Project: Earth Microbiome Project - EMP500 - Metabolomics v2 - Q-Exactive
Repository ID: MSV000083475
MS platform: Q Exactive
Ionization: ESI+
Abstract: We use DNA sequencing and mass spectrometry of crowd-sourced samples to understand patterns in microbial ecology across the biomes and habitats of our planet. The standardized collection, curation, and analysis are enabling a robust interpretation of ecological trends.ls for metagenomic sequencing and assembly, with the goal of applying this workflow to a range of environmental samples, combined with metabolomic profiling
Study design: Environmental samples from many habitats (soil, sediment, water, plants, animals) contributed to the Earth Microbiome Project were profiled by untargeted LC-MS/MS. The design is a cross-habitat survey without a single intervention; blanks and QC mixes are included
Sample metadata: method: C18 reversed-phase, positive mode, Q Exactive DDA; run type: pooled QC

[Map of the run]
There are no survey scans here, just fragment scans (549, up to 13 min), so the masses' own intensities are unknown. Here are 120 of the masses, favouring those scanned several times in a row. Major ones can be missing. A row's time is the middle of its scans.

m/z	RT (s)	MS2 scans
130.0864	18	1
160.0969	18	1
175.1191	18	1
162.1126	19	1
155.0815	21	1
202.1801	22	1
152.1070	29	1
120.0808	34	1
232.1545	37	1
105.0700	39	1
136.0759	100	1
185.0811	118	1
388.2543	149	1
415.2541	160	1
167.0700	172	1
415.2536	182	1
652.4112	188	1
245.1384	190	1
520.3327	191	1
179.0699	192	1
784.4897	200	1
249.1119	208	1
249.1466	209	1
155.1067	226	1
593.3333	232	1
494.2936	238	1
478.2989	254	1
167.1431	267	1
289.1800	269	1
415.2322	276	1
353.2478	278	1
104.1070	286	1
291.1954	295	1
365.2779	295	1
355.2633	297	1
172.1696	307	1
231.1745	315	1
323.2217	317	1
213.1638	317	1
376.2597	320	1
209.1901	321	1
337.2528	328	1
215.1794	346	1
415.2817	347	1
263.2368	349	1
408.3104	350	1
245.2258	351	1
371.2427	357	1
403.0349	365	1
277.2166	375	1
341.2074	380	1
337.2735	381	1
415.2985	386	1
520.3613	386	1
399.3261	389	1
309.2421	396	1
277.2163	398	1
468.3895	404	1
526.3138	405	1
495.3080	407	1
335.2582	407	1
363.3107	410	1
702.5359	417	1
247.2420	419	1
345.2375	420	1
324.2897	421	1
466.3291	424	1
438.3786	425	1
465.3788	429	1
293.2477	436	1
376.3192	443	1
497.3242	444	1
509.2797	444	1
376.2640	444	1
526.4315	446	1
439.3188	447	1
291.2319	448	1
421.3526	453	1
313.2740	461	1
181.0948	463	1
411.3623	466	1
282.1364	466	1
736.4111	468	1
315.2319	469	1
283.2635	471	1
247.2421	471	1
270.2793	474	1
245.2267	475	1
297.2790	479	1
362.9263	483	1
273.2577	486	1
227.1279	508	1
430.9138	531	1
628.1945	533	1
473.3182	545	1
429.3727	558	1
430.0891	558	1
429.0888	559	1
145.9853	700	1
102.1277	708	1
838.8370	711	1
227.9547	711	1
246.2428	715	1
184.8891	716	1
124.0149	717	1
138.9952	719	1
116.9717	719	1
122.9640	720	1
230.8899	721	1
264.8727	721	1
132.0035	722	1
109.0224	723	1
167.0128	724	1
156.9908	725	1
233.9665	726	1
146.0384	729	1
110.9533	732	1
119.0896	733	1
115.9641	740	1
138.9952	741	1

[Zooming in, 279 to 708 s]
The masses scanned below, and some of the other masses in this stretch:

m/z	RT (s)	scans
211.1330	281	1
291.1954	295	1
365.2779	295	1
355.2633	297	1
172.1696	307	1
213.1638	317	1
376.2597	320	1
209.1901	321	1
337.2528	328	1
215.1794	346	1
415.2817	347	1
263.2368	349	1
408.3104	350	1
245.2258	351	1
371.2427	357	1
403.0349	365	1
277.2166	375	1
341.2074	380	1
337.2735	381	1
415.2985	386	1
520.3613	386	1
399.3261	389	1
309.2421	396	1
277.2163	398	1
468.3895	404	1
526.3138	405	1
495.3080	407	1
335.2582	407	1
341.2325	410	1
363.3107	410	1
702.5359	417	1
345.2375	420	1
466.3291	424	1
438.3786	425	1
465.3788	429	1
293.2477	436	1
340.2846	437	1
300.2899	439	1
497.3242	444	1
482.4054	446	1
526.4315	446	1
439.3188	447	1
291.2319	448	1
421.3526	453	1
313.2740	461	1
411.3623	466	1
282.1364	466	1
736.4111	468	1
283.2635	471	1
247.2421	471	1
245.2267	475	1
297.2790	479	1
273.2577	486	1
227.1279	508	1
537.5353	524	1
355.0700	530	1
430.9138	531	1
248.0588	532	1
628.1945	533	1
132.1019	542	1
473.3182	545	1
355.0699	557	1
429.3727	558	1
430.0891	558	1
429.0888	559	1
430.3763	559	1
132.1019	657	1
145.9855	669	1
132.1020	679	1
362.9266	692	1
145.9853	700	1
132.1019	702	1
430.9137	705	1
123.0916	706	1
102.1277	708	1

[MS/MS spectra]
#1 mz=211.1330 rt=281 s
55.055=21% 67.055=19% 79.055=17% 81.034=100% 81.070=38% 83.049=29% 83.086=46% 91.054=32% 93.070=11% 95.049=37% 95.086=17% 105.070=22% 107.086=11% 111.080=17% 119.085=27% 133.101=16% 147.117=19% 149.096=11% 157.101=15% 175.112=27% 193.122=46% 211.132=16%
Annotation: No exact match. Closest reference: Dodecanedioic acid, O=C(O)CCCCCCCCCCC(=O)O ([M+H-H2O]+ 213.1485), shifted by -2.0157 (-H2). Ion formula C12H19O3+. Treat the relationship as a lead only.
Annotated peaks: 55.055: C4H7+; 67.055: C5H7+; 79.055: C6H7+; 81.034: C5H5O+; 81.070: C6H9+; 83.049: C5H7O+; 83.086: C6H11+; 91.054: C7H7+; 93.070: C7H9+; 95.049: C6H7O+; 95.086: C7H11+; 105.070: C8H9+; 107.086: C8H11+; 111.080: C7H11O+; 119.085: C9H11+ loss of C3H8O3; 133.101: C10H13+ loss of C2H6O3; 147.117: C11H15+ loss of CH2O2 + H2O; 149.096: C10H13O+ loss of C2H6O2; 157.101: C12H13+ loss of 3 H2O; 211.132: precursor

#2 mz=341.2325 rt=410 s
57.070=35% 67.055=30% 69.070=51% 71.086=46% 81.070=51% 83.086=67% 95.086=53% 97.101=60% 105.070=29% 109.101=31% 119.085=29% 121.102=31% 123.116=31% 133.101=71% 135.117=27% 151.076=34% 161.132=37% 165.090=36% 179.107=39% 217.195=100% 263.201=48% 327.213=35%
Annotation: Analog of Nephrosteranic acid (CCCCCCCCCCCC1OC(=O)C(C)C1C(=O)O); mass difference +42.0106, +C2H2O. That gives C19H32O5 ([M+H]+). The formula is firmer than the structure.
Annotated peaks: 57.070: C4H9+; 67.055: C5H7+; 69.070: C5H9+; 71.086: C5H11+; 81.070: C6H9+; 83.086: C6H11+; 95.086: C7H11+; 97.101: C7H13+; 105.070: C8H9+; 109.101: C8H13+; 119.085: C9H11+; 121.102: C9H13+; 123.116: C9H15+; 133.101: C10H13+; 135.117: C10H15+; 151.076: C9H11O2+; 161.132: C12H17+; 165.090: C10H13O2+; 179.107: C11H15O2+; 217.195: C16H25+; 263.201: C17H27O2+ loss of C2H6O3

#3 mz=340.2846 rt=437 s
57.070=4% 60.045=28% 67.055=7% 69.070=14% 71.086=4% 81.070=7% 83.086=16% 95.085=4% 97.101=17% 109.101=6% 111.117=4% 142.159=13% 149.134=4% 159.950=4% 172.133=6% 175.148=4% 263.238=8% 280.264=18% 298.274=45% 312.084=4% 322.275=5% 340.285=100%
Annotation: Composition C20H38NO3+; not identified further.
Annotated peaks: 57.070: C4H9+; 60.045: C2H6NO+; 67.055: C5H7+; 69.070: C5H9+; 71.086: C5H11+; 81.070: C6H9+; 83.086: C6H11+; 95.085: C7H11+; 97.101: C7H13+; 109.101: C8H13+; 111.117: C8H15+; 142.159: C9H20N+; 172.133: C9H18NO2+; 175.148: C13H19+; 263.238: C18H31O+ loss of C2H7NO2; 280.264: C18H34NO+ loss of C2H4O2; 298.274: C18H36NO2+ loss of C2H2O; 322.275: C20H36NO2+ loss of H2O; 340.285: precursor

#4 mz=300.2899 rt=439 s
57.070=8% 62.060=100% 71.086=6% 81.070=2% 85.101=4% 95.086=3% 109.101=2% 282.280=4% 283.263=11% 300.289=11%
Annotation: Level 2: Palmitoylethanolamide | C18H37NO2 | [M+H]+ | C(CCCCCCCCCCCCCC)C(=O)NCCO In shorthand, NAE 16:0. Chain isomers are possible.
Annotated peaks: 57.070: C4H9+; 62.060: C2H8NO+; 71.086: C5H11+; 81.070: C6H9+; 85.101: C6H13+; 95.086: C7H11+; 109.101: C8H13+; 282.280: C18H36NO+ loss of H2O; 283.263: C18H35O2+ loss of NH3; 300.289: precursor

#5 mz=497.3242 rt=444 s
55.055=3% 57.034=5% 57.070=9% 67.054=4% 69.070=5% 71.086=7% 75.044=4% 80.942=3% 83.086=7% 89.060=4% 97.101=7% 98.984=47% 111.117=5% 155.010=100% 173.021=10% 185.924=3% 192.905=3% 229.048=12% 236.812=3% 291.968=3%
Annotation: [M+H]+ of LPG O-18:1, C24H49O8P.
Annotated peaks: 57.034: C3H5O+; 57.070: C4H9+; 67.054: C5H7+; 69.070: C5H9+; 71.086: C5H11+; 83.086: C6H11+; 89.060: C4H9O2+; 97.101: C7H13+; 98.984: H4O4P+; 111.117: C8H15+; 155.010: C3H8O5P+; 173.021: C3H10O6P+; 229.048: C6H14O7P+

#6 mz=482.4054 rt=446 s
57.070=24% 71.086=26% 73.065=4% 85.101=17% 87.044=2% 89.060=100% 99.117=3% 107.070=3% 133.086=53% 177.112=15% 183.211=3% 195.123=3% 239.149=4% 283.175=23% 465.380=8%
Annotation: C25H56NO7+; most likely C25H52O7 as [M+NH4]+. No structure assigned.
Annotated peaks: 57.070: C4H9+; 71.086: C5H11+; 85.101: C6H13+; 283.175: C12H27O7+; 465.380: C25H53O7+ loss of NH3

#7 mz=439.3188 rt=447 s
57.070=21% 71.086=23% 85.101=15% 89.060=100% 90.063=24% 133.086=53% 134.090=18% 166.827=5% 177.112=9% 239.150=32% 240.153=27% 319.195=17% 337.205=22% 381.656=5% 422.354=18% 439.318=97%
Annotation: Composition C27H44NaO3+; not identified further. This ion alone may not settle the call.
Annotated peaks: 57.070: C4H9+; 71.086: C5H11+; 85.101: C6H13+; 439.318: precursor

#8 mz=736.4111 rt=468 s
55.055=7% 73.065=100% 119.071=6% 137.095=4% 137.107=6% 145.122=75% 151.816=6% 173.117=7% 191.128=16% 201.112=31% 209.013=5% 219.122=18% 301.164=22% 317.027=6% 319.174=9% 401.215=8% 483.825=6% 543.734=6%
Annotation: C35H62NO15+; most likely C35H58O15 as [M+NH4]+. No structure assigned. Likely class: Carboxylic acids and derivatives.
Annotated peaks: 55.055: C4H7+; 73.065: C4H9O+; 119.071: C5H11O3+; 137.095: C9H13O+; 145.122: C8H17O2+; 173.117: C9H17O3+; 191.128: C9H19O4+; 201.112: C10H17O4+; 219.122: C10H19O5+; 301.164: C15H25O6+
Ranked candidates for C35H58O15 [M+NH4]+: CC(C)C(O)C(=O)OC(C(=O)OC(C(=O)OC(C(=O)OC(C(=O)OC(C(=O)OC(C(=O)O)C(C)C)C(C)C)C(C)C)C(C)C)C(C)C)C(C)C (in silico): 0.22; not listed: 0.78

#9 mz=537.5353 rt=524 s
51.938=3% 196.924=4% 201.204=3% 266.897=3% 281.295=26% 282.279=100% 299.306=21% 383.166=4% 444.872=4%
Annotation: Likely N-[2-(hexadecanoylamino)ethyl]hexadecanamide, CCCCCCCCCCCCCCCC(=O)NCCNC(=O)CCCCCCCCCCCCCCC or a close isomer (C34H68N2O2, [M+H]+).
Annotated peaks: 281.295: C18H37N2+; 282.279: C18H36NO+; 299.306: C18H39N2O+

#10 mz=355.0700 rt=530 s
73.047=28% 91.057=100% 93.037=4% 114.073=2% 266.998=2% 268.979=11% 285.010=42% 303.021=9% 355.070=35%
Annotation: Likely siloxane background ion.

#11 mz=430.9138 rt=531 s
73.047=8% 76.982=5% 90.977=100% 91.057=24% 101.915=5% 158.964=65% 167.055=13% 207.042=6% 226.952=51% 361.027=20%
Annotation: Likely salt cluster ion.

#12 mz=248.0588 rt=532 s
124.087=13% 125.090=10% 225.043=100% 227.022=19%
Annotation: Likely siloxane background ion.

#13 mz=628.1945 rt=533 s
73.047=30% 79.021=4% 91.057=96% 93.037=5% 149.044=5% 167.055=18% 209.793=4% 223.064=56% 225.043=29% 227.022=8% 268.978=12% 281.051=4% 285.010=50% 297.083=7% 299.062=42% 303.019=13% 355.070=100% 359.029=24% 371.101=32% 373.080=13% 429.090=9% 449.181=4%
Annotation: Likely siloxane background ion.

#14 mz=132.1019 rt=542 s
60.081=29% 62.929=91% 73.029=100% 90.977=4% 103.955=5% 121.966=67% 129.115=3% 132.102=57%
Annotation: C6H14NO2+; most likely C6H14NO2 as [M]+. No structure assigned.

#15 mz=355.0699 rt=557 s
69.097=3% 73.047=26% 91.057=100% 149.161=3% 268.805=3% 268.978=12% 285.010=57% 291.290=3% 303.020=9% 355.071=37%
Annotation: Likely siloxane background ion.

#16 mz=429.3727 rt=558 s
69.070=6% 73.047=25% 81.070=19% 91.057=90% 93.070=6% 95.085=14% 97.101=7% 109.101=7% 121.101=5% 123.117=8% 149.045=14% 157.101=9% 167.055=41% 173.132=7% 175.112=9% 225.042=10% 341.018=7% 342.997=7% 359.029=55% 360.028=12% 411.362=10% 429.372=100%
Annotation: C29H49O2+; most likely C29H48O2 as [M+H]+. No structure assigned. Much of the strong signal is not assigned to this ion.

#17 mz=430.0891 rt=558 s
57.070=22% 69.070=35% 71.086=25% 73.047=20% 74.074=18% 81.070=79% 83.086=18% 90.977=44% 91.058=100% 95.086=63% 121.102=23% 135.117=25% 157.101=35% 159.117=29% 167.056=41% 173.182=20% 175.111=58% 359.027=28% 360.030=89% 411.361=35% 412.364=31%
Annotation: Fragments with one fitting formula: 167.056 C6H7N4O2+, 159.117 C12H15+, 157.101 C12H13+, 135.117 C10H15+, 121.102 C9H13+, 95.086 C7H11+, 83.086 C6H11+, 81.070 C6H9+, 71.086 C5H11+, 69.070 C5H9+, 57.070 C4H9+. No formula scored well. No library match.

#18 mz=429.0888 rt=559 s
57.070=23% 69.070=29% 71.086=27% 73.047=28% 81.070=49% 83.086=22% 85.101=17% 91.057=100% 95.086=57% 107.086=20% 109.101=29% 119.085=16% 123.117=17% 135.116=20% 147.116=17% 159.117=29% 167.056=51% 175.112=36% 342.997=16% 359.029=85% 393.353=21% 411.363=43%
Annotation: Likely metal adduct ion.

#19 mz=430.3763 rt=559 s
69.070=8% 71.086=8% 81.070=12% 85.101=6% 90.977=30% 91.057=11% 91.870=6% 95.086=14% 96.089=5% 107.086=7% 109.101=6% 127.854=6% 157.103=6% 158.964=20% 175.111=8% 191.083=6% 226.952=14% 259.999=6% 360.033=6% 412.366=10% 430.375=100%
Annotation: Tentative composition C29H49O2+. What was isolated is the M+1 isotope of that ion.

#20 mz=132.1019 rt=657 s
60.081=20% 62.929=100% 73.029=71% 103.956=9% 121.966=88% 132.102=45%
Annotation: C6H14NO2+; most likely C6H14NO2 as [M]+. No structure assigned. Much of the strong signal is not assigned to this ion.

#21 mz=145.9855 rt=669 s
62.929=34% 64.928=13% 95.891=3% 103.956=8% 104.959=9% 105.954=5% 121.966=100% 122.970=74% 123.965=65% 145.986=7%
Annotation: Likely inorganic or metal-containing ion.

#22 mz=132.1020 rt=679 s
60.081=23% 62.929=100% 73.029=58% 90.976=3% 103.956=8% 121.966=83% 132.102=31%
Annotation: C6H14NO2+; most likely C6H14NO2 as [M]+. No structure assigned. Much of the strong signal is not assigned to this ion.

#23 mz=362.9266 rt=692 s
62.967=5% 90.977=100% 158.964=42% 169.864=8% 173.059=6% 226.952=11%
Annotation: Likely salt cluster ion.

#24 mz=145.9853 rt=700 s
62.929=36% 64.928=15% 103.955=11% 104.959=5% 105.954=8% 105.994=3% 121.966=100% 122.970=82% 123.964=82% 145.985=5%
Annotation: Likely inorganic or metal-containing ion.

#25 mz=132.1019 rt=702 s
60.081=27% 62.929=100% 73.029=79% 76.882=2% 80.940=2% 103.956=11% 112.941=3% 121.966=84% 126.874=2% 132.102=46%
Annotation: C6H14NO2+; most likely C6H14NO2 as [M]+. No structure assigned. Much of the strong signal is not assigned to this ion.

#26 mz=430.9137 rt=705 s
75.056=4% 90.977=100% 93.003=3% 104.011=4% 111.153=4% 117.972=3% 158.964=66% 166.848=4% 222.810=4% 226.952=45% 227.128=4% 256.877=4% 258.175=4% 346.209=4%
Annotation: Likely salt cluster ion.

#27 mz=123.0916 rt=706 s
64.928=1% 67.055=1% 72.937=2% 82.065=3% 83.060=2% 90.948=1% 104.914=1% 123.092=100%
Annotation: Fragments with one fitting formula: 83.060 C4H7N2+, 82.065 C5H8N+, 67.055 C5H7+. No formula scored well. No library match.

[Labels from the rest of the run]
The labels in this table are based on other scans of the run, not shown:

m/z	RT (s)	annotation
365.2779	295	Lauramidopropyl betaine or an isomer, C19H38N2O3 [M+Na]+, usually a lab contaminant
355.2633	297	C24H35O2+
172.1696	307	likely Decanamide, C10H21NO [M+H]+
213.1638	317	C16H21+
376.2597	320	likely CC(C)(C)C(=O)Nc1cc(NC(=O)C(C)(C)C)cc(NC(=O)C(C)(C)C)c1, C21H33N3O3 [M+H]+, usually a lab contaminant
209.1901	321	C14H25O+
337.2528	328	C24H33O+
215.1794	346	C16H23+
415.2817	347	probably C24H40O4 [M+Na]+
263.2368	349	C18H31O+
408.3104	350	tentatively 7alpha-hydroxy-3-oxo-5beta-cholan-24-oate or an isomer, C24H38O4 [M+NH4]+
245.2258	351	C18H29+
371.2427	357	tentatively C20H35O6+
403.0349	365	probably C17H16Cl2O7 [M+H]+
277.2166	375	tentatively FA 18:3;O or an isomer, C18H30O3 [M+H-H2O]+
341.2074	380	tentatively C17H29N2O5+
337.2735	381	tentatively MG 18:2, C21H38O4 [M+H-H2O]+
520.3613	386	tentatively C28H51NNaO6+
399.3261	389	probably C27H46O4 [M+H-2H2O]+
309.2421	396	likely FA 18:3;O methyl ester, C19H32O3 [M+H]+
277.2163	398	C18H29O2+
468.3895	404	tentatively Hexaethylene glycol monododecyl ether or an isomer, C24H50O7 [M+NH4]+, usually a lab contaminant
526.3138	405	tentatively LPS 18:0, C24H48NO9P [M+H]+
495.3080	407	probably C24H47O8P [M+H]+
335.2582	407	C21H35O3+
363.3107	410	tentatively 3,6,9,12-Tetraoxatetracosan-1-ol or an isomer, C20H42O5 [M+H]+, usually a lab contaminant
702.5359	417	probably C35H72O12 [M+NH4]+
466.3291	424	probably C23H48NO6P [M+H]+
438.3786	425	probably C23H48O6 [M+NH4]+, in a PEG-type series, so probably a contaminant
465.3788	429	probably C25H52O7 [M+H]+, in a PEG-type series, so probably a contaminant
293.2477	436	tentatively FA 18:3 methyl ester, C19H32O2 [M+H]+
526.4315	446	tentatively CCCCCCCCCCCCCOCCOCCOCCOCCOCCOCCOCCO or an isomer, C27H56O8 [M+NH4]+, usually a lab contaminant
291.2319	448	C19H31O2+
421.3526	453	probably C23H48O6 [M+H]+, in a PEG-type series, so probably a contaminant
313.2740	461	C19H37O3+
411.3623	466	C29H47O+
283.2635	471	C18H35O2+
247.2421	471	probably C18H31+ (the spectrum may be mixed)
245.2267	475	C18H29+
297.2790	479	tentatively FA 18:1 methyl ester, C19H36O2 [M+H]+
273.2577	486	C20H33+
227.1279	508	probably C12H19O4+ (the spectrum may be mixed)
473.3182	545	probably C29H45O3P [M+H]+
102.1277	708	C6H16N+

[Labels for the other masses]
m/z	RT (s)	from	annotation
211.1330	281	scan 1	C12H19O3+
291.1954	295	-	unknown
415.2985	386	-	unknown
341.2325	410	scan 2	probably C19H32O5 [M+H]+
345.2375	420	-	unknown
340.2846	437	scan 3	C20H38NO3+
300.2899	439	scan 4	putatively Palmitoylethanolamide or an isomer, C18H37NO2 [M+H]+
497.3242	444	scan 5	LPG O-18:1, C24H49O8P [M+H]+
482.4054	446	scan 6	probably C25H52O7 [M+NH4]+, in a PEG-type series, so probably a contaminant
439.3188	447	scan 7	probably C27H44NaO3+
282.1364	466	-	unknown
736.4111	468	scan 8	probably C35H58O15 [M+NH4]+
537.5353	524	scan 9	likely N-[2-(hexadecanoylamino)ethyl]hexadecanamide or an isomer, C34H68N2O2 [M+H]+, usually a lab contaminant
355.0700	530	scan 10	probably a siloxane background ion
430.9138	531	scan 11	probably a salt cluster ion
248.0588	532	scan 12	probably a siloxane background ion
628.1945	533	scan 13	probably a siloxane background ion
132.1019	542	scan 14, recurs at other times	probably C6H14NO2 [M]+ (perhaps background, or a peak's tail)
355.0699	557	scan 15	probably a siloxane background ion
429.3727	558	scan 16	probably C29H48O2 [M+H]+ (the spectrum may be mixed)
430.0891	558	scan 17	unknown
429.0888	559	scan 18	probably a metal adduct ion
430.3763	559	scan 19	perhaps an isotope peak of C29H49O2+
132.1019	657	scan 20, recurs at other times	probably C6H14NO2 [M]+ (the spectrum may be mixed) (perhaps background, or a peak's tail)
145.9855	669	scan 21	probably an inorganic or metal-containing ion
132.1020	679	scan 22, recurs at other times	probably C6H14NO2 [M]+ (the spectrum may be mixed) (perhaps background, or a peak's tail)
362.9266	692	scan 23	probably a salt cluster ion
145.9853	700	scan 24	probably an inorganic or metal-containing ion
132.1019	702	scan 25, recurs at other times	probably C6H14NO2 [M]+ (the spectrum may be mixed) (perhaps background, or a peak's tail)
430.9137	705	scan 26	probably a salt cluster ion
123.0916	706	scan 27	unknown